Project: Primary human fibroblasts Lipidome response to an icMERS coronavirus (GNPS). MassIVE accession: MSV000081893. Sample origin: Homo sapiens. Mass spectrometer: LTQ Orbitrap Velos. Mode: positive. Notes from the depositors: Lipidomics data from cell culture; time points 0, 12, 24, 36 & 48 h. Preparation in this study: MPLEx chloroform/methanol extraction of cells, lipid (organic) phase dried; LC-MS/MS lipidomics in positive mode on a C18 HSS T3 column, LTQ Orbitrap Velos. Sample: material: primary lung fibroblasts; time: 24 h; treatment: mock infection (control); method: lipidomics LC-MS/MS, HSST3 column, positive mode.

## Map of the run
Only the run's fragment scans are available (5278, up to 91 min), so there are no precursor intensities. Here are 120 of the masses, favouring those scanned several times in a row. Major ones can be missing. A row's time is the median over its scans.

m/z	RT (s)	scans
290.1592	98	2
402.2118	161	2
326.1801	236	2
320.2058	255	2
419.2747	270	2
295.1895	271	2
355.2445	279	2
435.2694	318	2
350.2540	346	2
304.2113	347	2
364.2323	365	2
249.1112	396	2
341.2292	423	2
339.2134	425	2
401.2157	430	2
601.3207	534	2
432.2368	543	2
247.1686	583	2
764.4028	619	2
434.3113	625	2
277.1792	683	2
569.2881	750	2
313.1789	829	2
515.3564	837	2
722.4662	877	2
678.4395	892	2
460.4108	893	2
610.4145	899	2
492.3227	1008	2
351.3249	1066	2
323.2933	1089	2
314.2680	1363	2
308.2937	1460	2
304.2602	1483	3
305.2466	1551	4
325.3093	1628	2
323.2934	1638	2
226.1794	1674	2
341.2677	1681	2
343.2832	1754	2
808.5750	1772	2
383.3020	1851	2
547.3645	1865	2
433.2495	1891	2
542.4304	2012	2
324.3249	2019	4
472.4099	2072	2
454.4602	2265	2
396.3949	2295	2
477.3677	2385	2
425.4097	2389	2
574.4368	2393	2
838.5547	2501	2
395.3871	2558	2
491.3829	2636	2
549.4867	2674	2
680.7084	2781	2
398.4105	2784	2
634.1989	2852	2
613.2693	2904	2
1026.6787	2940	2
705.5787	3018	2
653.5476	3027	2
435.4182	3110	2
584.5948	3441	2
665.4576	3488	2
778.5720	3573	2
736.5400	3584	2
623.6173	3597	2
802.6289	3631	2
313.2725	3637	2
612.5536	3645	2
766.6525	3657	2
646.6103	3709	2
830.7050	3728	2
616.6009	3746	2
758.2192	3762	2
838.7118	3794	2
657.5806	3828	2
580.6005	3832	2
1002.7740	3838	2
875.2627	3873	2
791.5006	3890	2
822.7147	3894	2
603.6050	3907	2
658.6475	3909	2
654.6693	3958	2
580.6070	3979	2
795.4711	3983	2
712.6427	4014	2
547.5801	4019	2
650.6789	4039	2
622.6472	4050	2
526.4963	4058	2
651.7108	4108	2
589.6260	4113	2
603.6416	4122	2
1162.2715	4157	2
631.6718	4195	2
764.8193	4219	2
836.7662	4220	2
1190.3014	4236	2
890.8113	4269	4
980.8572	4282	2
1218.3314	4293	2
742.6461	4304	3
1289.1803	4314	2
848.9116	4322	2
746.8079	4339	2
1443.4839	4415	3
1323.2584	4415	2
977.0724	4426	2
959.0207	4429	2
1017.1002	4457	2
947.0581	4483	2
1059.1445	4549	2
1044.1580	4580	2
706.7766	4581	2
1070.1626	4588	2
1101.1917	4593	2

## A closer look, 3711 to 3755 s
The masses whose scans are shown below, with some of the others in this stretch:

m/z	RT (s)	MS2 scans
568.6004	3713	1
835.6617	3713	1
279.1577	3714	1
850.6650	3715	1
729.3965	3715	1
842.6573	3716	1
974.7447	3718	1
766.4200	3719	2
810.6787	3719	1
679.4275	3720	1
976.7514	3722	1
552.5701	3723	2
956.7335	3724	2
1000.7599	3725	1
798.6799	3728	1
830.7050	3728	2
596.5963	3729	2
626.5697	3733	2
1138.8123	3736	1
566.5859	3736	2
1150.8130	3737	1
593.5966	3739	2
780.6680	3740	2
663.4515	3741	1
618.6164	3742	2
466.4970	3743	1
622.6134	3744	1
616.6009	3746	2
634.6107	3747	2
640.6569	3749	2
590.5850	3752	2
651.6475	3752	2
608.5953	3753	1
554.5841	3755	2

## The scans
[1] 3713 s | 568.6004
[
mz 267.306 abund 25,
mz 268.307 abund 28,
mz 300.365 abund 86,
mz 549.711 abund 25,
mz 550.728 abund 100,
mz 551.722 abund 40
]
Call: The ion is C37H78NO2+. This scan alone may not settle the call.

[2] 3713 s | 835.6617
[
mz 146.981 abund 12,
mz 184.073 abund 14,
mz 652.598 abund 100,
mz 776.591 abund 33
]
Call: Likely formula C47H93N2O6P ([M+Na]+, ion C47H93N2NaO6P+). Confidence 0.96. Likely class: Sphingolipids.
Annotated peaks: 146.981: C2H5NaO4P+ | 776.591: C44H84NNaO6P+ (loss of C3H9N)

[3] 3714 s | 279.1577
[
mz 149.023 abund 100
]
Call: Tentatively Dibutyl phthalate, CCCCOC(=O)c1ccccc1C(=O)OCCCC or a related isomer (C16H22O4, [M+H]+). Confidence 0.52.
Annotated peaks: 149.023: C8H5O3+ (loss of C8H18O)

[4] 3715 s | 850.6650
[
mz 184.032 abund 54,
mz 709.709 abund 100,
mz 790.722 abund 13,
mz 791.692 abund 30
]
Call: A weak lead: PC 42:3, C50H94NO8P, [M+H-H2O]+. Confidence 0.59.
Annotated peaks: 709.709: C49H91NO+•

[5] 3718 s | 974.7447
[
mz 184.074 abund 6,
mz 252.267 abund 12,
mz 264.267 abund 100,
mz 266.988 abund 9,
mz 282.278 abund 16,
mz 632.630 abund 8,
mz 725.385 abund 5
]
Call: Likely formula C54H103NO13 ([M+H]+, ion C54H104NO13+). Confidence 0.96.
Annotated peaks: 252.267: C17H34N+ | 264.267: C18H34N+ | 282.278: C18H36NO+ | 632.630: C42H82NO2+
Possible structures for C54H103NO13 [M+H]+ (probability): CCCCCCCCCCCCCC=CC(O)C(COC1OC(CO)C(O)C(O)C1OC1OC(CO)C(O)C(O)C1O)NC(=O)CCCCCCCCCCCCCCCCCCCCCCC, p=13% | CCCCCCCCCCCCCC=CC(O)C(COC1OC(CO)C(O)C(OC2OC(CO)C(O)C(O)C2O)C1O)NC(=O)CCCCCCCCCCCCCCCCCCCCCCC, p=12% | something else, p=75%

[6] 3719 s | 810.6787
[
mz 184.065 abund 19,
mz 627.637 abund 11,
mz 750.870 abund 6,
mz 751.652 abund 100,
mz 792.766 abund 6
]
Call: Tentative composition C48H92NO8+. Some main peaks are unassigned, so the spectrum may be mixed.

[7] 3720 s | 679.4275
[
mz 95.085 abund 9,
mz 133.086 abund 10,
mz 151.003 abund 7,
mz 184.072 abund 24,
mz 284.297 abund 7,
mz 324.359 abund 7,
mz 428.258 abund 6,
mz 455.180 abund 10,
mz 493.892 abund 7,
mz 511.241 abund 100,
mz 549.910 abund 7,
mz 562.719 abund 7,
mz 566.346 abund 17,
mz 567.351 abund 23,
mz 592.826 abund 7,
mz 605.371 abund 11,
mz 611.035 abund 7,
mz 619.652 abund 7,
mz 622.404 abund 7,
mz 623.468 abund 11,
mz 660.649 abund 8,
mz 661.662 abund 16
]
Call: Small ions: 133.086 C6H13O3+, 95.085 C7H11+.

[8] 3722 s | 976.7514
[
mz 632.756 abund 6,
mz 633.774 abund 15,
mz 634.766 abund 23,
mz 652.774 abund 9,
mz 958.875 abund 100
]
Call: The ion is C54H104NO13+. The selected precursor is its M+2 isotope peak.

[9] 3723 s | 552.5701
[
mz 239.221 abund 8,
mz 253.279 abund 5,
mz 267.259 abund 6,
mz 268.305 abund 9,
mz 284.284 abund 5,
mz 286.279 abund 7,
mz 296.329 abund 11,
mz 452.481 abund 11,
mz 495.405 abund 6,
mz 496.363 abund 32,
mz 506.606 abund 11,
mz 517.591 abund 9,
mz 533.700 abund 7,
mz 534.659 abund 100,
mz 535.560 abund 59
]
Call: The ion is C36H74NO2+. This scan alone may not settle the call.

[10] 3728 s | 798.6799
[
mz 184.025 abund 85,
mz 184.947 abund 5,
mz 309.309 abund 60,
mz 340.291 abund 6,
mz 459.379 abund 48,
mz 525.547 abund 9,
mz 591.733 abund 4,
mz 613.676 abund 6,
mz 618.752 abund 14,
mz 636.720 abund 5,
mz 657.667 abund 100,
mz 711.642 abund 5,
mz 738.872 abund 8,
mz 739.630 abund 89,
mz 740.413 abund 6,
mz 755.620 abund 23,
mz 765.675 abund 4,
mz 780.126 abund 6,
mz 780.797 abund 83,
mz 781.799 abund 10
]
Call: The ion is C47H92NO8+. This scan alone may not settle the call.

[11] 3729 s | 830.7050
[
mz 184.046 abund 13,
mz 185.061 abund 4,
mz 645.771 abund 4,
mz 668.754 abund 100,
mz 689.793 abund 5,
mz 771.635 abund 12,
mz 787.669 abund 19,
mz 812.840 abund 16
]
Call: Tentative composition C47H97N3O6P+. Another ion of the same compound would help confirm this.

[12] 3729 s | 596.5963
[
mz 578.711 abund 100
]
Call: The ion is C38H78NO3+. This scan alone may not settle the call. Some main peaks are unassigned, so the spectrum may be mixed.

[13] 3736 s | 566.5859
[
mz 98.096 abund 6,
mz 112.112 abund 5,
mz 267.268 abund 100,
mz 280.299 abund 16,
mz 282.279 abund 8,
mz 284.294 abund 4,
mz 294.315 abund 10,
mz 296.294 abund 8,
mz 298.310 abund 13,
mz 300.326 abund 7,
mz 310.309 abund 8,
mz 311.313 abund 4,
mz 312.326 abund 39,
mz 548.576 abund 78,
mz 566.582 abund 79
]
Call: Likely formula C37H75NO2 ([M+H]+, ion C37H76NO2+). Confidence 0.91.
Annotated peaks: 98.096: C6H12N+ | 112.112: C7H14N+ | 267.268: C18H35O+ | 280.299: C19H38N+ | 282.279: C18H36NO+ | 284.294: C18H38NO+ | 294.315: C20H40N+ | 296.294: C19H38NO+ | 298.310: C19H40NO+ | 300.326: C19H42NO+ | 310.309: C20H40NO+ | 312.326: C20H42NO+ | 548.576: C37H74NO+ (loss of H2O) | 566.582: C37H76NO2+ precursor

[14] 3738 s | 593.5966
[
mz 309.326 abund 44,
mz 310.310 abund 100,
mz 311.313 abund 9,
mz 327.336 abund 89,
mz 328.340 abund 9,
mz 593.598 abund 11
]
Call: Likely formula C38H76N2O2 ([M+H]+, ion C38H77N2O2+). Confidence 0.99.
Annotated peaks: 309.326: C20H41N2+ | 310.310: C20H40NO+ | 327.336: C20H43N2O+ | 593.598: C38H77N2O2+ precursor
Possible structures for C38H76N2O2 [M+H]+ (probability): CCCCCCCCCCCCCCCCCC(=O)NCCNC(=O)CCCCCCCCCCCCCCCCC, p=56% | something else, p=44%

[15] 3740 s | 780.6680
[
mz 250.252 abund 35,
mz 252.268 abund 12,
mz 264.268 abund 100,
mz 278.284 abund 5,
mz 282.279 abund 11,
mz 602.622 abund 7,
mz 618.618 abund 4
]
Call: Likely formula C47H91NO8 ([M+H-H2O]+, ion C47H90NO7+). Confidence 0.99.
Annotated peaks: 250.252: C17H32N+ | 252.268: C17H34N+ | 264.268: C18H34N+ | 278.284: C19H36N+ | 282.279: C18H36NO+ | 602.622: C41H80NO+ (loss of C6H10O6) | 618.618: C41H80NO2+ (loss of C6H10O5)

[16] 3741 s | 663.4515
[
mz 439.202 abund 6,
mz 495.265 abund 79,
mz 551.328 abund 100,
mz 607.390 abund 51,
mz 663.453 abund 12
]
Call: Likely Tris(2,4-di-tert-butylphenyl)phosphate, CC(C)(C)c1ccc(OP(=O)(Oc2ccc(C(C)(C)C)cc2C(C)(C)C)Oc2ccc(C(C)(C)C)cc2C(C)(C)C)c(C(C)(C)C)c1 or a close isomer (C42H63O4P, [M+H]+). Confidence 0.75.
Annotated peaks: 439.202: C26H32O4P+ | 495.265: C30H40O4P+ (loss of C12H24) | 551.328: C34H48O4P+ (loss of C8H16) | 607.390: C38H56O4P+ (loss of C4H8) | 663.453: C42H64O4P+ precursor
Possible structures for C42H63O4P [M+H]+ (probability): Tris(2,4-di-tert-butylphenyl)phosphate, CC(C)(C)c1ccc(OP(=O)(Oc2ccc(C(C)(C)C)cc2C(C)(C)C)Oc2ccc(C(C)(C)C)cc2C(C)(C)C)c(C(C)(C)C)c1, p=40% | tris(3,5-ditert-butylphenyl) phosphate, CC(C)(C)c1cc(OP(=O)(Oc2cc(C(C)(C)C)cc(C(C)(C)C)c2)Oc2cc(C(C)(C)C)cc(C(C)(C)C)c2)cc(C(C)(C)C)c1, p=4% | something else, p=56%

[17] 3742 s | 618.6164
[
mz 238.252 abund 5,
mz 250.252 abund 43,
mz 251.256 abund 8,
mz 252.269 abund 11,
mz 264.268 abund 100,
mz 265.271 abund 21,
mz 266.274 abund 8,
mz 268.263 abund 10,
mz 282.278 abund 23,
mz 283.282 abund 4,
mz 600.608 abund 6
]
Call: Level 3: Cer 41:1;O2 | C41H81NO3 | [M+H-H2O]+.
Annotated peaks: 238.252: C16H32N+ | 250.252: C17H32N+ | 252.269: C17H34N+ | 264.268: C18H34N+ | 268.263: C17H34NO+ | 282.278: C18H36NO+ | 600.608: C41H78NO+ (loss of H2O)

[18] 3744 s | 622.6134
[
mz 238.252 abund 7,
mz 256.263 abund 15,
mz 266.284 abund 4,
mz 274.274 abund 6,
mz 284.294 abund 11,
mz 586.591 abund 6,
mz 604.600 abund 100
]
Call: Likely formula C40H79NO3 ([M+H]+, ion C40H80NO3+). Confidence 1.00.
Annotated peaks: 238.252: C16H32N+ | 256.263: C16H34NO+ | 266.284: C18H36N+ | 274.274: C16H36NO2+ | 284.294: C18H38NO+ | 586.591: C40H76NO+ (loss of 2 H2O) | 604.600: C40H78NO2+ (loss of H2O)

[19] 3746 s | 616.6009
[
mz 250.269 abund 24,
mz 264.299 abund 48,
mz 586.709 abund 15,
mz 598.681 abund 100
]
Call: The ion is C41H78NO2+. This scan alone may not settle the call. Some main peaks are unassigned, so the spectrum may be mixed.

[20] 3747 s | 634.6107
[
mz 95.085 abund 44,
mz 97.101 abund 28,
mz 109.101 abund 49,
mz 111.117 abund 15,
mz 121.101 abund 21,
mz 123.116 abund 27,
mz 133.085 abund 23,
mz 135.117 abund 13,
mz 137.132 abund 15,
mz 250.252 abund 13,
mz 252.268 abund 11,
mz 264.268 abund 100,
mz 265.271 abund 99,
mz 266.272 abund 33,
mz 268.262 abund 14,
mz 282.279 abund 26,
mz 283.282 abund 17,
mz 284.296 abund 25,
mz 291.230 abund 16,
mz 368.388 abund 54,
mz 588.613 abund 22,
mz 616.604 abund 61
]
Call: ceramide; Cer 18:1;O2/23:1; C41H79NO3; [M+H]+.
Annotated peaks: 95.085: C7H11+ | 97.101: C7H13+ | 109.101: C8H13+ | 111.117: C8H15+ | 121.101: C9H13+ | 123.116: C9H15+ | 135.117: C10H15+ | 137.132: C10H17+ | 250.252: C17H32N+ | 252.268: C17H34N+ | 264.268: C18H34N+ | 268.262: C17H34NO+ | 282.279: C18H36NO+ | 291.230: C19H31O2+ | 368.388: C24H50NO+ | 616.604: C41H78NO2+ (loss of H2O)

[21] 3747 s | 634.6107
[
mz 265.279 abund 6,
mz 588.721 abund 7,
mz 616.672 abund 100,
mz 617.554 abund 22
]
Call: The ion is C41H80NO3+. This scan alone may not settle the call. Some main peaks are unassigned, so the spectrum may be mixed.

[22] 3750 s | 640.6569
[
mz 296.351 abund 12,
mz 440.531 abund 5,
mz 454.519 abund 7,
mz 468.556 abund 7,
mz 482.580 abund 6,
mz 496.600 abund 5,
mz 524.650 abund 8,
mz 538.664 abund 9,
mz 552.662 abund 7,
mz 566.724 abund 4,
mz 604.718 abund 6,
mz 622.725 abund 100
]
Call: Likely inorganic or metal-containing ion. Confidence 0.65.

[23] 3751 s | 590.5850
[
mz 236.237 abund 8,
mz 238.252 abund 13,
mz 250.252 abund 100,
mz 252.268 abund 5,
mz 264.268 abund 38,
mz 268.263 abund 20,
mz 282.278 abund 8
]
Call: Fragments are those of a ceramide. Mass fits Cer 39:1;O2, C39H77NO3, as [M+H-H2O]+.
Annotated peaks: 236.237: C16H30N+ | 238.252: C16H32N+ | 250.252: C17H32N+ | 252.268: C17H34N+ | 264.268: C18H34N+ | 268.263: C17H34NO+ | 282.278: C18H36NO+

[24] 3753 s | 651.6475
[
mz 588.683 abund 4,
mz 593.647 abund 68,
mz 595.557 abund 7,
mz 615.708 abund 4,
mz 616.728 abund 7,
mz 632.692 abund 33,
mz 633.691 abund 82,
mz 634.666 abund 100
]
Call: Likely inorganic or metal-containing ion. Confidence 0.65.

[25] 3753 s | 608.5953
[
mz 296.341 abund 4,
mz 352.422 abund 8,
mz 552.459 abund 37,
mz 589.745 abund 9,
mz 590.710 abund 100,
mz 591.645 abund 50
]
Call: Tentative composition C39H78NO3+. This scan alone may not settle the call.

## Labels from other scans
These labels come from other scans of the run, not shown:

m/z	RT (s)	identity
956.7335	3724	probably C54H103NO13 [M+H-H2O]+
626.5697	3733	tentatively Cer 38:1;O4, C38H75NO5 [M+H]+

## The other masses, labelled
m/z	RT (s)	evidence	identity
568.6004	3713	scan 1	probably C37H78NO2+
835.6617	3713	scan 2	probably C47H93N2O6P [M+Na]+
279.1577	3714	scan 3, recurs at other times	tentatively Dibutyl phthalate or an isomer, C16H22O4 [M+H]+, usually a lab contaminant (perhaps background, or a peak's tail)
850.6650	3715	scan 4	tentatively PC 42:3, C50H94NO8P [M+H-H2O]+
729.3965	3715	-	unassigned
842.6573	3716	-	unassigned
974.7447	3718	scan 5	probably C54H103NO13 [M+H]+
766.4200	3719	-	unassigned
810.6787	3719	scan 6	tentatively C48H92NO8+ (the spectrum may be mixed)
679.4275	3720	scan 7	unassigned
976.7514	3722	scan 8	perhaps an isotope peak of C54H104NO13+
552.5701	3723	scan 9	probably C36H74NO2+
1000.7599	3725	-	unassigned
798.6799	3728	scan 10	probably C47H92NO8+
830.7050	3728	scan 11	tentatively C47H97N3O6P+
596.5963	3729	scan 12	probably C38H78NO3+ (the spectrum may be mixed)
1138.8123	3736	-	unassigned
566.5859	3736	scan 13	probably C37H75NO2 [M+H]+
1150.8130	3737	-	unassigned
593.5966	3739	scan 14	probably C38H76N2O2 [M+H]+
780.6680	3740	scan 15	probably C47H91NO8 [M+H-H2O]+
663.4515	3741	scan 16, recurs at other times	likely Tris(2,4-di-tert-butylphenyl)phosphate or an isomer, C42H63O4P [M+H]+, usually a lab contaminant (perhaps background, or a peak's tail)
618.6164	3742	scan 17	Cer 41:1;O2, C41H81NO3 [M+H-H2O]+
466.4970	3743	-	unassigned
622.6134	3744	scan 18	probably C40H79NO3 [M+H]+
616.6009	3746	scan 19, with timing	probably [M+H-H2O]+ of the molecule that gives 634.6107 (Cer 18:1;O2/23:1)
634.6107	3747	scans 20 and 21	Cer 18:1;O2/23:1, C41H79NO3 [M+H]+
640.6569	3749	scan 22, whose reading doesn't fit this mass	unassigned
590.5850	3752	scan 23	Cer 39:1;O2, C39H77NO3 [M+H-H2O]+
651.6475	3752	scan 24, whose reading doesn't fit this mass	unassigned
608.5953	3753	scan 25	tentatively C39H78NO3+
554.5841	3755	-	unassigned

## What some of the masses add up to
- At 3747 s, 2 masses probably come from one molecule, Cer 18:1;O2/23:1 (C41H79NO3): 634.6107 [M+H]+ and 616.6009 [M+H-H2O]+.